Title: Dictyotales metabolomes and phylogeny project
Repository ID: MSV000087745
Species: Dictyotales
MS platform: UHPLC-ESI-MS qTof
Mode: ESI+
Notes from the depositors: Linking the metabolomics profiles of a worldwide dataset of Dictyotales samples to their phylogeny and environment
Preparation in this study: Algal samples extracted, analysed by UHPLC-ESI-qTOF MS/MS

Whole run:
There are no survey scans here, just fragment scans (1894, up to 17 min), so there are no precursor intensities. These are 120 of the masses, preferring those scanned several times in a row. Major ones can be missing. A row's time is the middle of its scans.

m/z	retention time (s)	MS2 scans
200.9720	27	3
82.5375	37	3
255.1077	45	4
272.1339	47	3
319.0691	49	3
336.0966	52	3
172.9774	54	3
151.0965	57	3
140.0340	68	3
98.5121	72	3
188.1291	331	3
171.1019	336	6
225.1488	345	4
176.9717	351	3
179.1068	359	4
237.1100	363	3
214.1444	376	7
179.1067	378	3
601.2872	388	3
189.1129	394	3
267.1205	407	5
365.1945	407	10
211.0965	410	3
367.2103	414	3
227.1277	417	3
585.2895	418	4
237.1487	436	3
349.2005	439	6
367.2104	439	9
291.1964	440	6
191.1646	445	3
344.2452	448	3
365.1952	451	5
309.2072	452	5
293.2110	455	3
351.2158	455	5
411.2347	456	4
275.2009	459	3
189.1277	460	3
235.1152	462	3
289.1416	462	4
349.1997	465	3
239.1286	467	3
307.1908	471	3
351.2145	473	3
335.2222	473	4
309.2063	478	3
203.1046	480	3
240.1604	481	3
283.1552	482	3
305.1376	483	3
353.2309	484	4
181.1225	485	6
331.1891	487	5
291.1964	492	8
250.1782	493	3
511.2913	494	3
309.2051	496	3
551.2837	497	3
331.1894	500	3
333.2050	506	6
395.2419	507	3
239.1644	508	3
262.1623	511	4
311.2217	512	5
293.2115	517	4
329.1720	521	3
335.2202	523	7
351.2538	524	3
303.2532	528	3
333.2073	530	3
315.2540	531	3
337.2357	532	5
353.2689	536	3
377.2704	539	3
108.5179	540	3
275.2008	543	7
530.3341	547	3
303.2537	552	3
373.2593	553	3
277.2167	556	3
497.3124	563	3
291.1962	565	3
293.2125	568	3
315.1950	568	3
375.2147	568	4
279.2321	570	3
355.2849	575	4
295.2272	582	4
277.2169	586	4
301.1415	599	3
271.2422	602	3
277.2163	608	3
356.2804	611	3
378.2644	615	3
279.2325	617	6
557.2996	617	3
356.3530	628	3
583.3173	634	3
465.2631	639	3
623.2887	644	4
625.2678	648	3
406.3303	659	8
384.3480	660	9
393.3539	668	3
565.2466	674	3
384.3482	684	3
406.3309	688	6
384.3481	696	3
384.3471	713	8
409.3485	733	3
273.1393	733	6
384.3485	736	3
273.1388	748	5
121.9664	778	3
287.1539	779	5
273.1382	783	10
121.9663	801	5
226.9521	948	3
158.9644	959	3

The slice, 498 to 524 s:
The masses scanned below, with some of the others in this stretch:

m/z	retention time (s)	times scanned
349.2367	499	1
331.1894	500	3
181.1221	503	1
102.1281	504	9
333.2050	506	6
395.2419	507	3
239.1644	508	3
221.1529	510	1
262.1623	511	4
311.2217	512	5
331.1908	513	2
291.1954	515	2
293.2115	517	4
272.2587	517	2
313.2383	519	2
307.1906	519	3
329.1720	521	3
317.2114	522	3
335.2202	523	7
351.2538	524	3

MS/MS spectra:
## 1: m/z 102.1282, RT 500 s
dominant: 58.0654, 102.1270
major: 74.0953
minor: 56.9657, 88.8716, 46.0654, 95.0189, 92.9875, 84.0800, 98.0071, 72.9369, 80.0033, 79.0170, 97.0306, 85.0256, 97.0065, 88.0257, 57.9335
[M+H]+ of C6H15N; best candidate, uncertain: Triethylamine, CCN(CC)CC. A better scan would help confirm this.
Peak assignments: 102.1270 precursor | 58.0654 C3H8N+ (C3H8 lost) | 46.0654 C2H8N+ (C4H8 lost)
Possible structures for C6H15N [M+H]+ (probability): Triethylamine, CCN(CC)CC, p=0.63 | not listed, p=0.37

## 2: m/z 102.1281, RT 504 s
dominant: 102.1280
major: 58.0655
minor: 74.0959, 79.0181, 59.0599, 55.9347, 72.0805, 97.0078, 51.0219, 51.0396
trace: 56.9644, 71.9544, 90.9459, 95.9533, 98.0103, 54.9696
Ion C6H16N+, likely [M+H]+ of C6H15N; structure open. Likely class: Organonitrogen compounds.
Peak assignments: 102.1280 precursor | 74.0959 C4H12N+ (C2H4 lost) | 72.0805 C4H10N+ (C2H6 lost) | 58.0655 C3H8N+ (C3H8 lost)
Possible structures for C6H15N [M+H]+ (probability): Triethylamine, CCN(CC)CC, p=0.36 | hexylamine, CCCCCCN, p=0.34 | not listed, p=0.30

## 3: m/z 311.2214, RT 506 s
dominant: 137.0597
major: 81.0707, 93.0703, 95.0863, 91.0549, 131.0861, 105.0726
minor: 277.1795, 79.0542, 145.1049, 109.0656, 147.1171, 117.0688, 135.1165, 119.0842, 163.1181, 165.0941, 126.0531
Composition C18H31O4+; not identified further.
Peak assignments: 277.1795 C17H25O3+ | 147.1171 C11H15+ | 137.0597 C8H9O2+ | 135.1165 C10H15+ | 131.0861 C10H11+ | 109.0656 C7H9O+ | 95.0863 C7H11+ | 93.0703 C7H9+ | 91.0549 C7H7+ | 81.0707 C6H9+ | 79.0542 C6H7+

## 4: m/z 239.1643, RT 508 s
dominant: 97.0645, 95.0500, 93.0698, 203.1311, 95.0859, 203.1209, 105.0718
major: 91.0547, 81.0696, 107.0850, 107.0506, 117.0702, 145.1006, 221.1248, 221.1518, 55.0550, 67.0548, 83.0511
Composition C14H23O3+; not identified further.

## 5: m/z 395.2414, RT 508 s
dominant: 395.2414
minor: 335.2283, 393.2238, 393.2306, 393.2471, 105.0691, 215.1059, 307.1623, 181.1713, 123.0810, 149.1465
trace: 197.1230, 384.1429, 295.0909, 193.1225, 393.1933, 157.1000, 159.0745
By mass alone: 123.0810 C8H11O+. Formula: undetermined. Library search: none.

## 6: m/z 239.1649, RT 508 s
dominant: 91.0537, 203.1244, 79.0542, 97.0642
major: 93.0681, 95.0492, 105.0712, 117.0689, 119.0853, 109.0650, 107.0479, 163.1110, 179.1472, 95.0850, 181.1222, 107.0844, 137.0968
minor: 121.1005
Best ion formula, uncertain: C14H23O3+.
Peak assignments: 181.1222 C11H17O2+ (C3H6O lost) | 163.1110 C11H15O+ (C3H8O2 lost) | 137.0968 C9H13O+ | 121.1005 C9H13+ | 119.0853 C9H11+ | 109.0650 C7H9O+ | 97.0642 C6H9O+ | 95.0850 C7H11+ | 95.0492 C6H7O+ | 91.0537 C7H7+ | 79.0542 C6H7+

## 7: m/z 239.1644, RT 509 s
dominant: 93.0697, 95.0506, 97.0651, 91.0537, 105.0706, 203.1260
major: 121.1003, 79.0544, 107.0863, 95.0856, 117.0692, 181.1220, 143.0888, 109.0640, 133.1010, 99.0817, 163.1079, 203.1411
Composition C14H23O3+; not identified further.

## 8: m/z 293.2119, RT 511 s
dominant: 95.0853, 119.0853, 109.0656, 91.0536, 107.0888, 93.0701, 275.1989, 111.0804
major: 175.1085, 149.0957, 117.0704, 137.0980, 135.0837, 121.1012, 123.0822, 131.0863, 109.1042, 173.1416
Composition C18H29O3+; not identified further.

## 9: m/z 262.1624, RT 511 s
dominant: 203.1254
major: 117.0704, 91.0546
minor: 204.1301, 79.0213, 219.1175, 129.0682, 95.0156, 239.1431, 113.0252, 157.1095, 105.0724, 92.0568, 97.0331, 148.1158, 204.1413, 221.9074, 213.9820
By mass alone: 117.0704 C9H9+, 91.0546 C7H7+. Formula: undetermined. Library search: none.

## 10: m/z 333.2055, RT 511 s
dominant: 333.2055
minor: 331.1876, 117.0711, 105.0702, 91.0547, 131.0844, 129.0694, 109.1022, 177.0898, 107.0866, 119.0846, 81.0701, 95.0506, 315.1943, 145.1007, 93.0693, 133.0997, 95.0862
Composition C20H29O4+; not identified further.

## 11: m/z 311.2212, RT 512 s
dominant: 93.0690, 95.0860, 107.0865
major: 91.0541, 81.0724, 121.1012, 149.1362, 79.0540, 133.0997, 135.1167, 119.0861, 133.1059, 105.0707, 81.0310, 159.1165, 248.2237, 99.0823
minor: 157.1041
Composition C18H31O4+; not identified further.

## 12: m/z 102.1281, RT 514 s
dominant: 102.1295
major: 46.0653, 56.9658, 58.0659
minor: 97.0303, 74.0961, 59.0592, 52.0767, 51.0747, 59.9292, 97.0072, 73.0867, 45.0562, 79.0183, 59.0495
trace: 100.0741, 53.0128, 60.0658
Precursor loses C2H4 to 74.0961, C4H8 to 46.0653. By mass alone: 74.0961 C4H12N+, 58.0659 C3H8N+, 46.0653 C2H8N+. Formula: undetermined. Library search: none.

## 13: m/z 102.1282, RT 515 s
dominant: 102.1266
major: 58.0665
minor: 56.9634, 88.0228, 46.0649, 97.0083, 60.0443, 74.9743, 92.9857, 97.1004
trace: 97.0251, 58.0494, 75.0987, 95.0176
Composition C6H16N+; not identified further. A better scan would help confirm this.

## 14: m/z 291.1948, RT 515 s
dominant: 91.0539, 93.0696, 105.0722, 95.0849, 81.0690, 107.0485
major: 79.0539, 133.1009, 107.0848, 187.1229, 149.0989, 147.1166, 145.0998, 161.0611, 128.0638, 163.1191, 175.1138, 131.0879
Composition C18H27O3+; not identified further.

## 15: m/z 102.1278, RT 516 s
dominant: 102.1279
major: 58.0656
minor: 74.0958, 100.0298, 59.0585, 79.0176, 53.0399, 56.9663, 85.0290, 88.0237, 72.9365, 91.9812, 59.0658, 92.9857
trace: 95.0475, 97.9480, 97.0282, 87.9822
Ion C6H16N+, likely [M+H]+ of C6H15N; structure open.

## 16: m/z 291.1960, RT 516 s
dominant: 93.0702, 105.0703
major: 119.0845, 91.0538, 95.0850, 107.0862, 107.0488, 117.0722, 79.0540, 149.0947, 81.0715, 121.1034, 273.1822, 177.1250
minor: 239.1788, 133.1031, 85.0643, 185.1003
Composition C18H27O3+; not identified further.

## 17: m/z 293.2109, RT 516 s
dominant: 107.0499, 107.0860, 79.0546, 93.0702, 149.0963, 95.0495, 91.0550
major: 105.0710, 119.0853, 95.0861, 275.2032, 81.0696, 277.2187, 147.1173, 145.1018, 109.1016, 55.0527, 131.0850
Composition C18H29O3+; not identified further.
Peak assignments: 149.0963 C10H13O+ | 147.1173 C11H15+ | 145.1018 C11H13+ | 131.0850 C10H11+ | 119.0853 C9H11+ | 109.1016 C8H13+ | 107.0860 C8H11+ | 107.0499 C7H7O+ | 105.0710 C8H9+ | 95.0861 C7H11+ | 95.0495 C6H7O+ | 93.0702 C7H9+ | 91.0550 C7H7+ | 81.0696 C6H9+ | 79.0546 C6H7+

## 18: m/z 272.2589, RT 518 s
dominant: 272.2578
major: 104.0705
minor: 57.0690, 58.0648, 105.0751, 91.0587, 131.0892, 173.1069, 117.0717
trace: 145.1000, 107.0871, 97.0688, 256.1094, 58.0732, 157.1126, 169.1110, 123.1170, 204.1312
Composition C16H34NO2+; not identified further.

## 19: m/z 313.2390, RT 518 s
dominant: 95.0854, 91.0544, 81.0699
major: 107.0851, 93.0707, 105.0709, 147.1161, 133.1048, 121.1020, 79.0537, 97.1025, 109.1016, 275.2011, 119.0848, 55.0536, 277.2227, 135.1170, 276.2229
Composition C18H33O4+; not identified further. A better scan would help confirm this.
Peak assignments: 147.1161 C11H15+ | 135.1170 C10H15+ | 121.1020 C9H13+ | 119.0848 C9H11+ | 109.1016 C8H13+ | 107.0851 C8H11+ | 105.0709 C8H9+ | 95.0854 C7H11+ | 93.0707 C7H9+ | 91.0544 C7H7+ | 81.0699 C6H9+ | 79.0537 C6H7+ | 55.0536 C4H7+

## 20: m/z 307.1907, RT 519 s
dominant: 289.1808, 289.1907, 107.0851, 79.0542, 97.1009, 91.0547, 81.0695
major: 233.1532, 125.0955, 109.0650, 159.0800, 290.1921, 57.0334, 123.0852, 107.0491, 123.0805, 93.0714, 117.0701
A weak lead: FA 18:5;O2, C18H26O4, [M+H]+.
Peak assignments: 289.1808 C18H25O3+ (H2O lost) | 233.1532 C15H21O2+ (C3H6O2 lost) | 159.0800 C11H11O+ | 125.0955 C8H13O+ | 123.0805 C8H11O+ | 117.0701 C9H9+ | 109.0650 C7H9O+ | 107.0851 C8H11+ | 107.0491 C7H7O+ | 97.1009 C7H13+ | 91.0547 C7H7+ | 81.0695 C6H9+ | 79.0542 C6H7+ | 57.0334 C3H5O+

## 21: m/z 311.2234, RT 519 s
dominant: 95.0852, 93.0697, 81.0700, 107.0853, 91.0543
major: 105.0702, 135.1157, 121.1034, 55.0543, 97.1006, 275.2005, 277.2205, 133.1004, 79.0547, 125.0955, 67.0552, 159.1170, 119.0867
Best ion formula, uncertain: C18H31O4+.
Peak assignments: 275.2005 C18H27O2+ (2 H2O lost) | 159.1170 C12H15+ | 133.1004 C10H13+ | 125.0955 C8H13O+ | 107.0853 C8H11+ | 105.0702 C8H9+ | 97.1006 C7H13+ | 95.0852 C7H11+ | 93.0697 C7H9+ | 91.0543 C7H7+ | 81.0700 C6H9+ | 79.0547 C6H7+ | 67.0552 C5H7+ | 55.0543 C4H7+

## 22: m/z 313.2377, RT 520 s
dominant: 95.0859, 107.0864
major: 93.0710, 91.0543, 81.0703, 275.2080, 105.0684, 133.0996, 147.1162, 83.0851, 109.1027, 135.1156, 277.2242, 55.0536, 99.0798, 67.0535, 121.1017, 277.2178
Composition C18H33O4+; not identified further.

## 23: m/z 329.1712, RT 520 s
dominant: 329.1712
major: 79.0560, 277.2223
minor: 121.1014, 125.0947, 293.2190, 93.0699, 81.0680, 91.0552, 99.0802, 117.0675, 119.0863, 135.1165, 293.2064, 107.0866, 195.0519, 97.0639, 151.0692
Comes out with scan 20, and the two masses fit one molecule, C18H26O4, as [M+H]+ there and [M+Na]+ here. So this ion is probably C18H26NaO4+.

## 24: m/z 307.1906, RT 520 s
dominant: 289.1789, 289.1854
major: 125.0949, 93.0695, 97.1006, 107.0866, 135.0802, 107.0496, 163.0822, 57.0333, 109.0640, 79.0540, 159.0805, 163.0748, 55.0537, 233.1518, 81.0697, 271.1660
Composition C18H27O4+; not identified further.

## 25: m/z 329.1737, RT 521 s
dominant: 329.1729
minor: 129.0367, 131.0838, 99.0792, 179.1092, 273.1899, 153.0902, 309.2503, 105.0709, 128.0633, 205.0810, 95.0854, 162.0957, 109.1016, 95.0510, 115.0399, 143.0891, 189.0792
Appears at about the same time as scan 20, and together they fit one molecule, C18H26O4, as [M+H]+ there and [M+Na]+ here. So this ion is probably C18H26NaO4+.

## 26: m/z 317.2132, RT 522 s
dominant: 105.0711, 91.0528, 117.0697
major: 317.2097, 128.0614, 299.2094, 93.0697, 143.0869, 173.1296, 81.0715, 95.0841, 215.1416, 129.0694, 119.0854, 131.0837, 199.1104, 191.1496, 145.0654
By mass alone: 117.0697 C9H9+, 93.0697 C7H9+. Formula: undetermined. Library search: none.

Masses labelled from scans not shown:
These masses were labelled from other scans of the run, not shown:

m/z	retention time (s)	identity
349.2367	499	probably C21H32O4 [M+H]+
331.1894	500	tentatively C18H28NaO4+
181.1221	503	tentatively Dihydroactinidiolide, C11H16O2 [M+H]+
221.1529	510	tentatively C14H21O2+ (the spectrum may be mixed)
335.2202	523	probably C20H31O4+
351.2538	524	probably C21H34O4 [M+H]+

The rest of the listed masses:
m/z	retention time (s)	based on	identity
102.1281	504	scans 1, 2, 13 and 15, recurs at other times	tentatively Triethylamine, C6H15N [M+H]+, usually a lab contaminant (perhaps background, or a peak's tail)
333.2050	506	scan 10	probably C20H29O4+
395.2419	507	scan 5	unassigned
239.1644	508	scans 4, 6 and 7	probably C14H23O3+
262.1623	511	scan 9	unassigned
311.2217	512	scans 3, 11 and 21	C18H31O4+
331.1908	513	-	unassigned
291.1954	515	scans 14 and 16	probably C18H27O3+
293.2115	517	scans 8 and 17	probably C18H29O3+
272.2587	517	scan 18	probably C16H34NO2+
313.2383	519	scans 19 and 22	probably C18H33O4+
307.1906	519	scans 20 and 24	tentatively FA 18:5;O2, C18H26O4 [M+H]+
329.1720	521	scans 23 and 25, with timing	probably [M+Na]+ of the molecule that gives 307.1906 (tentatively FA 18:5;O2)
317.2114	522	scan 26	unassigned

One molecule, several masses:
- At 519 s, 2 masses probably come from one molecule, tentatively FA 18:5;O2 (C18H26O4): 307.1906 [M+H]+ and 329.1720 [M+Na]+.